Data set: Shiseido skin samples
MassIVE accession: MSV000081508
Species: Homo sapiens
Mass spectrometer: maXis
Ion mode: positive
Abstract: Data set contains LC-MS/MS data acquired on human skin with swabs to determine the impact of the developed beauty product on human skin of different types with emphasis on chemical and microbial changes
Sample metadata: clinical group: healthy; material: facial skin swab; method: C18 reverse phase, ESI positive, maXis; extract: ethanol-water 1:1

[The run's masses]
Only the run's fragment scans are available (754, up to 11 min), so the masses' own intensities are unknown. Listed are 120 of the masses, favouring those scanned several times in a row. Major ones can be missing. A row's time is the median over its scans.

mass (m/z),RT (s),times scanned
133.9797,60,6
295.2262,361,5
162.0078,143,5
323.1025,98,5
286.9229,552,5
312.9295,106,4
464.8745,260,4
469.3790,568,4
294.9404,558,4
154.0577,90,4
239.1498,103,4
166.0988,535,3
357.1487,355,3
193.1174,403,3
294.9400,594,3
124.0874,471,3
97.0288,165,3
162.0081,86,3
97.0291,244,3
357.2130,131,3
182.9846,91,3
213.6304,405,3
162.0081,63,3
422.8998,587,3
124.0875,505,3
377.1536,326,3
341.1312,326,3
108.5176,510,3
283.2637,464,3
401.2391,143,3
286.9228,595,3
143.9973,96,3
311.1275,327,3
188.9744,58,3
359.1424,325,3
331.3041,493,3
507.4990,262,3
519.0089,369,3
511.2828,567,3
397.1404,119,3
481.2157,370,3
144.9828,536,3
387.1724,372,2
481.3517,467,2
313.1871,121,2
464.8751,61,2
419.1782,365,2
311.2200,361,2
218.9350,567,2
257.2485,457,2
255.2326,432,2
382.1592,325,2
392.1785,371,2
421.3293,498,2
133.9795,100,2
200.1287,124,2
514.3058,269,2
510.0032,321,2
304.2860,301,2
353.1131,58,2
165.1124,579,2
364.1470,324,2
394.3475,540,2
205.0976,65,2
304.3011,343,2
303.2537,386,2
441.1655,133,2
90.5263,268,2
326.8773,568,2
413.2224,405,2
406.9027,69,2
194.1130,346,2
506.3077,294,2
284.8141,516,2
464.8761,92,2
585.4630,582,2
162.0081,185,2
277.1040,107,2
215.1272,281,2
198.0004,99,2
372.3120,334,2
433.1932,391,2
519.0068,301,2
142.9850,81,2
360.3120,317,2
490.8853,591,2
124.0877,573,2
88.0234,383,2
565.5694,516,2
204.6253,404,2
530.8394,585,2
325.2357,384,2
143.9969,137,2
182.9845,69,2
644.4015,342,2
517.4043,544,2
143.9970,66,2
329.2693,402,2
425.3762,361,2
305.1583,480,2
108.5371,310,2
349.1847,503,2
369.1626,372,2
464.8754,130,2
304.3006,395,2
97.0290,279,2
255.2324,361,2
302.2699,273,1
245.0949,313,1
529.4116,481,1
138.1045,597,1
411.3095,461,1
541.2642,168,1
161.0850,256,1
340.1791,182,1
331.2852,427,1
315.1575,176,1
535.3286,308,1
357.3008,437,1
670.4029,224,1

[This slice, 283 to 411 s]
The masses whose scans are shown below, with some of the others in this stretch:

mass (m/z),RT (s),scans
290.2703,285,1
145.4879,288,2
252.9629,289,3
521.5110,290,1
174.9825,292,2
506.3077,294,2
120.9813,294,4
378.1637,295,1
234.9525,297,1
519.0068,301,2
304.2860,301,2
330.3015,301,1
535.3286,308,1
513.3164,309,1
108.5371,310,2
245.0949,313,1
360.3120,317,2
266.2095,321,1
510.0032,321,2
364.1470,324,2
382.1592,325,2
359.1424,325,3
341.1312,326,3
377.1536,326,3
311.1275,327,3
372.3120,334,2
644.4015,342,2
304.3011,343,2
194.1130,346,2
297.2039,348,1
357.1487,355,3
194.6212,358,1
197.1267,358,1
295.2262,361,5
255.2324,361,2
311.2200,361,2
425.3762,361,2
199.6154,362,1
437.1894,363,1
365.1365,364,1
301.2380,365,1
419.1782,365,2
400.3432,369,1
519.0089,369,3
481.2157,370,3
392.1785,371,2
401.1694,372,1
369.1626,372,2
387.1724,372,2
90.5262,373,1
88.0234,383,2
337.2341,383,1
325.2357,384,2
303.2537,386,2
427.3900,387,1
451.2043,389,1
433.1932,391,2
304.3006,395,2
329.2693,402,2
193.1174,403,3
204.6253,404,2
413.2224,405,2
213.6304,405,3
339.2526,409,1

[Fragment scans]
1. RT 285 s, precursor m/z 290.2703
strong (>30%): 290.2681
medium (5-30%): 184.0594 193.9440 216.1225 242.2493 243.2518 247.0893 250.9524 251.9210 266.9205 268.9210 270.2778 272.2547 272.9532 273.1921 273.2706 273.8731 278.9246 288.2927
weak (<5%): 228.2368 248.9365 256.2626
Tentative composition C16H36NO3+. This scan alone may not settle the call.

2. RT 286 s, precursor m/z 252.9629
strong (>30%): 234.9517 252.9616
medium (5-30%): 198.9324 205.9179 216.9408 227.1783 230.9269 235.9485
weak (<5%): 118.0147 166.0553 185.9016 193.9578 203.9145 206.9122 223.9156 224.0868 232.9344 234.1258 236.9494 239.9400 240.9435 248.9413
Likely inorganic or metal-containing ion. Confidence 0.80.

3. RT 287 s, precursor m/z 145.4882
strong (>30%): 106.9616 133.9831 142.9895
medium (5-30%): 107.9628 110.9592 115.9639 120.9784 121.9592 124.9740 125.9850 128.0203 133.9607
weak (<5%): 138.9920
Likely inorganic or metal-containing ion. Confidence 0.80.

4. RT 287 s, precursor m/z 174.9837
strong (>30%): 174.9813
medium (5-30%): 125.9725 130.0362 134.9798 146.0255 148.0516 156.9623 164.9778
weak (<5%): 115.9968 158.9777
Likely inorganic or metal-containing ion. This scan alone may not settle the call. Confidence 0.69.

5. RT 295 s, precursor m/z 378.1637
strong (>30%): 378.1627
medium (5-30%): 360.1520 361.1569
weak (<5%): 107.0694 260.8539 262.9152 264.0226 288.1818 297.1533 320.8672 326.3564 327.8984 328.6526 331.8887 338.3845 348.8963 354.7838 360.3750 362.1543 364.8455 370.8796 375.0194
[M+H]+ of C21H25ClFNO2: Reduced haloperidol, OC(CCCN1CCC(O)(c2ccc(Cl)cc2)CC1)c1ccc(F)cc1.

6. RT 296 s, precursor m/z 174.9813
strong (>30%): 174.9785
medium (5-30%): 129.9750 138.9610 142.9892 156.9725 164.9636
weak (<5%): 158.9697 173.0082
Likely inorganic or metal-containing ion. This scan alone may not settle the call. Confidence 0.75.

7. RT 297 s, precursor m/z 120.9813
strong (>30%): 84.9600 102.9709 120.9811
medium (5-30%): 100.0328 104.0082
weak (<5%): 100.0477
Likely inorganic or metal-containing ion. This scan alone may not settle the call. Confidence 0.76.

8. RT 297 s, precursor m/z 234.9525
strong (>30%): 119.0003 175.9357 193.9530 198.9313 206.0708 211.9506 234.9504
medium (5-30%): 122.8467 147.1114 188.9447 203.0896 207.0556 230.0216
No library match. Formula: undetermined. Losses from the precursor: 2 H2O to 198.9313.

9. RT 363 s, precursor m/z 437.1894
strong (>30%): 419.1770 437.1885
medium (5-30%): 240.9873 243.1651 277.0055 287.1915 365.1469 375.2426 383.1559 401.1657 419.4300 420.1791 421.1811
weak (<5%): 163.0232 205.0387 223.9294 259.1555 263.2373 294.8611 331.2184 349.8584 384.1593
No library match. Formula: undetermined. Losses from the precursor: H2O to 419.1770, 2 H2O to 401.1657, 3 H2O to 383.1559.

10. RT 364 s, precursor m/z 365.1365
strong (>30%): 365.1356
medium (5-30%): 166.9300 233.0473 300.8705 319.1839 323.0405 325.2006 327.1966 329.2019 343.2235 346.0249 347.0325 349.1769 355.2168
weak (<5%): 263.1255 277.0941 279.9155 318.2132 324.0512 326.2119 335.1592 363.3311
Tentative composition C20H22NaO5+. Another ion of the same compound would help confirm this.

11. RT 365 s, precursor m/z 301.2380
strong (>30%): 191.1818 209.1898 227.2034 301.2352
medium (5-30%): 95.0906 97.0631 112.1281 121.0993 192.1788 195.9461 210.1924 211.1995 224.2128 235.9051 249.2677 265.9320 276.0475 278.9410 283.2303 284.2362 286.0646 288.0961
Tentatively the lipid MG 14:1 (C17H32O4, [M+H]+). Confidence 0.58.
Annotated peaks:
97.0631 C6H9O+
191.1818 C14H23+
209.1898 C14H25O+
227.2034 C14H27O2+
283.2303 C17H31O3+
301.2352 C17H33O4+ (precursor)

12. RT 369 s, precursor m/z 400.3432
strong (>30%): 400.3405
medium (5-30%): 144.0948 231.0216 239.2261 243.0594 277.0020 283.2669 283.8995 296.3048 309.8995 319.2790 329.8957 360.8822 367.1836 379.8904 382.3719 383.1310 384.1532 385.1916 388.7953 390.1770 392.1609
Tentative composition C23H46NO4+.

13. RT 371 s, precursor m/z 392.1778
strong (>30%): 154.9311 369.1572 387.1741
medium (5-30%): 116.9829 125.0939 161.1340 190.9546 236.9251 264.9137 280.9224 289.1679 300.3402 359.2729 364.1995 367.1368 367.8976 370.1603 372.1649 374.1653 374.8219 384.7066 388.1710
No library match. Formula: undetermined. Losses from the precursor: H2O to 374.1653.

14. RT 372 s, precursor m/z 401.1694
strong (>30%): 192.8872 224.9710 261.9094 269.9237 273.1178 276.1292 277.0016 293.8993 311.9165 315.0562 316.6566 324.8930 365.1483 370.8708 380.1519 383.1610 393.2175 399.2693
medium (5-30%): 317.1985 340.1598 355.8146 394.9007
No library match. Formula: undetermined. Losses from the precursor: H2O to 383.1610, 2 H2O to 365.1483.

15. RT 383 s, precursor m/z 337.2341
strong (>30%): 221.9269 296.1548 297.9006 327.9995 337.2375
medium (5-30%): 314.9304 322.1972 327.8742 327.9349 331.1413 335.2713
Tentative composition C20H33O4+. This scan alone may not settle the call.

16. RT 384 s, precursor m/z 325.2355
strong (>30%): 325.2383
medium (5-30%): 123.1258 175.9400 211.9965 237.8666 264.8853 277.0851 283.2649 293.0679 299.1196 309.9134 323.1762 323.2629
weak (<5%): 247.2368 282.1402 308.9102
Ion formula C17H34NaO4+; adduct and structure open. Another ion of the same compound would help confirm this.

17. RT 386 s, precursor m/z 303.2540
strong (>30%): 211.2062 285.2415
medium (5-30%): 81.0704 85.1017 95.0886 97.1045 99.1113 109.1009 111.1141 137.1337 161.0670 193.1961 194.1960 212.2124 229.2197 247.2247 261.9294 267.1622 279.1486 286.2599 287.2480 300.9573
Tentatively the lipid MG 14:0 (C17H34O4, [M+H]+). Confidence 0.57.
Annotated peaks:
81.0704 C6H9+
85.1017 C6H13+
109.1009 C8H13+
137.1337 C10H17+
193.1961 C14H25+
211.2062 C14H27O+
247.2247 C14H31O3+
285.2415 C17H33O3+

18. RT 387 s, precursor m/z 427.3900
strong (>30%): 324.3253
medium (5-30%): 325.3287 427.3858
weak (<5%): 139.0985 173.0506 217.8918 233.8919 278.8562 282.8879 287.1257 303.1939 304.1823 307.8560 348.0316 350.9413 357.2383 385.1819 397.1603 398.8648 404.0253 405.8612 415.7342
Tentatively carboxymethyl-dimethyl-[3-(octadecanoylamino)propyl]azanium, CCCCCCCCCCCCCCCCCC(=O)NCCC[N+](C)(C)CC(=O)[O-] or a related isomer (C25H50N2O3, [M+H]+). This scan alone may not settle the call. Confidence 0.55.
Annotated peaks:
324.3253 C21H42NO+
427.3858 C25H51N2O3+ (precursor)

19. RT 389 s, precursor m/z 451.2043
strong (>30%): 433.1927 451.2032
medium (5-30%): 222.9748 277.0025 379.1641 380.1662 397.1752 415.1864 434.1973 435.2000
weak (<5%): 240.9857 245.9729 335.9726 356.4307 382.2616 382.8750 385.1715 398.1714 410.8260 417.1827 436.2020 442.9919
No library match. Formula: undetermined. Losses from the precursor: H2O to 433.1927, 2 H2O to 415.1864, 3 H2O to 397.1752.

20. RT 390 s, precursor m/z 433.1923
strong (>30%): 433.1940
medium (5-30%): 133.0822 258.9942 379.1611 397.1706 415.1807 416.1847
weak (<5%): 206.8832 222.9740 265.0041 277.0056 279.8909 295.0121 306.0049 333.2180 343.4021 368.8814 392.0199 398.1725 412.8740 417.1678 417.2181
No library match. Formula: undetermined. Losses from the precursor: H2O to 415.1807, 2 H2O to 397.1706, 3 H2O to 379.1611.

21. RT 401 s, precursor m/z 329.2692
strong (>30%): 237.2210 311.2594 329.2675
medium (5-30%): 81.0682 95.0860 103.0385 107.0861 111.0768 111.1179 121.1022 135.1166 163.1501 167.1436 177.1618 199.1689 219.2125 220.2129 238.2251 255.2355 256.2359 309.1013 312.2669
Likely the lipid MG 16:1 (C19H36O4, [M+H]+). Confidence 0.75.
Annotated peaks:
81.0682 C6H9+
95.0860 C7H11+
103.0385 C4H7O3+
107.0861 C8H11+
111.1179 C8H15+
121.1022 C9H13+
135.1166 C10H15+
163.1501 C12H19+
167.1436 C11H19O+
199.1689 C12H23O2+
219.2125 C16H27+
237.2210 C16H29O+
311.2594 C19H35O3+
329.2675 C19H37O4+ (precursor)

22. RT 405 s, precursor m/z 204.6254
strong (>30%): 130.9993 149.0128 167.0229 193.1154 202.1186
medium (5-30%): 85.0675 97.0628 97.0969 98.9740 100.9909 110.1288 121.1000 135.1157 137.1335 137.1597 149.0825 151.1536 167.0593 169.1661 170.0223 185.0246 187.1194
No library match. Formula: undetermined.

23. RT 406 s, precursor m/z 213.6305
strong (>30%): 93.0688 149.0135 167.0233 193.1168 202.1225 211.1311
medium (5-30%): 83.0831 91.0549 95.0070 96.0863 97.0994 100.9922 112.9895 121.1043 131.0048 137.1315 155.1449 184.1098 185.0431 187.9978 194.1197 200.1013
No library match. Formula: undetermined.

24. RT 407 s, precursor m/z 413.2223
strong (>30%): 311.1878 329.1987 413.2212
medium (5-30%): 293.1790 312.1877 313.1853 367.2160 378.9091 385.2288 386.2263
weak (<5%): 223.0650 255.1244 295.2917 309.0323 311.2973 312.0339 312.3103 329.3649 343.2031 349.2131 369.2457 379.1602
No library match. Candidate ion formulas, none certain: C27H29N2O2+ 0.66; C19H33N4O4S+ 0.09. Top candidate: [M+H]+ of C27H28N2O2. Assuming C27H29N2O2+: fragment formulas: 385.2288 C26H29N2O+, 367.2160 C26H27N2+, 343.2031 C25H27O+, 329.1987 C23H25N2+. Losses from the precursor: CO to 385.2288, CH2O2 to 367.2160.

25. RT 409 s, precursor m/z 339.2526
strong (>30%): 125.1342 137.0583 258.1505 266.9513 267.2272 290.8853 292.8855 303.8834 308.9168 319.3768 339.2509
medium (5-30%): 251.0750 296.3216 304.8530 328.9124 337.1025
Ion formula C18H36NaO4+; adduct and structure open. Another ion of the same compound would help confirm this.

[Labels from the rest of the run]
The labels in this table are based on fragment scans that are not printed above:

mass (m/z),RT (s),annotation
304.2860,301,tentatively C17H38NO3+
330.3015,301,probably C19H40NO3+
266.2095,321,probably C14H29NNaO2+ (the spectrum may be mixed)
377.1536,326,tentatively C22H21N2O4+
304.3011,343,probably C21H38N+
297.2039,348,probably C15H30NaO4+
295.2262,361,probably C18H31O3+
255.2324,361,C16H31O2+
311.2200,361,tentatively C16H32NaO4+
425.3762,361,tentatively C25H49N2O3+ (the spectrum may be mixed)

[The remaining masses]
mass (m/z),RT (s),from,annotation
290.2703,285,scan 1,tentatively C16H36NO3+
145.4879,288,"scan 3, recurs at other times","probably an inorganic or metal-containing ion (perhaps background, or a peak's tail)"
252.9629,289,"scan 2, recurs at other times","probably an inorganic or metal-containing ion (perhaps background, or a peak's tail)"
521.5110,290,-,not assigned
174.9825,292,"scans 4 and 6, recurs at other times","probably an inorganic or metal-containing ion (perhaps background, or a peak's tail)"
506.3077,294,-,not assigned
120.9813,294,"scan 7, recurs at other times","probably an inorganic or metal-containing ion (perhaps background, or a peak's tail)"
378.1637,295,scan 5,"likely Reduced haloperidol, C21H25ClFNO2 [M+H]+"
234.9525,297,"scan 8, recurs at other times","not assigned (perhaps background, or a peak's tail)"
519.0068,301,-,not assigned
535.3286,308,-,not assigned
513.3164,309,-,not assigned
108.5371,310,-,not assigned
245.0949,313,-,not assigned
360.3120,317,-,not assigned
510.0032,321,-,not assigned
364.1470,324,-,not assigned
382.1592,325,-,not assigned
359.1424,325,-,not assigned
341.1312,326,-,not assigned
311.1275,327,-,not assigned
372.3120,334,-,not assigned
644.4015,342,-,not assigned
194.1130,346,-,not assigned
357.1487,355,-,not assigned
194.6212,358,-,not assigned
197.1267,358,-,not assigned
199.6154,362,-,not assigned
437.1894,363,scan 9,not assigned
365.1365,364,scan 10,tentatively C20H22NaO5+
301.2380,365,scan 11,"tentatively MG 14:1, C17H32O4 [M+H]+"
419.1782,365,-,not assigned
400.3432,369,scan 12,tentatively C23H46NO4+
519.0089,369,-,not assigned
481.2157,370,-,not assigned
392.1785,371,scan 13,not assigned
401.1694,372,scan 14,not assigned
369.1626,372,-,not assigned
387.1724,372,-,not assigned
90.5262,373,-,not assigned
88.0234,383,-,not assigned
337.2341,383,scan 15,tentatively C20H33O4+
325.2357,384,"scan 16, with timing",probably [M+Na]+ of the molecule that gives 303.2537 (tentatively MG 14:0)
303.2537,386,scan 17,"tentatively MG 14:0, C17H34O4 [M+H]+"
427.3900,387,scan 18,"tentatively carboxymethyl-dimethyl-[3-(octadecanoylamino)propyl]azanium or an isomer, C25H50N2O3 [M+H]+, usually a lab contaminant"
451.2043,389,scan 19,not assigned
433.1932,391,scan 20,not assigned
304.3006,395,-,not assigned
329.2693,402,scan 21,"likely MG 16:1, C19H36O4 [M+H]+"
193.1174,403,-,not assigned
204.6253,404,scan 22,not assigned
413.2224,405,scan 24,not assigned
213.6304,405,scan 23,not assigned
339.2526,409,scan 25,probably C18H36NaO4+

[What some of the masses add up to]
- At 386 s, 2 masses probably come from one molecule, tentatively MG 14:0 (C17H34O4): 303.2537 [M+H]+ and 325.2357 [M+Na]+.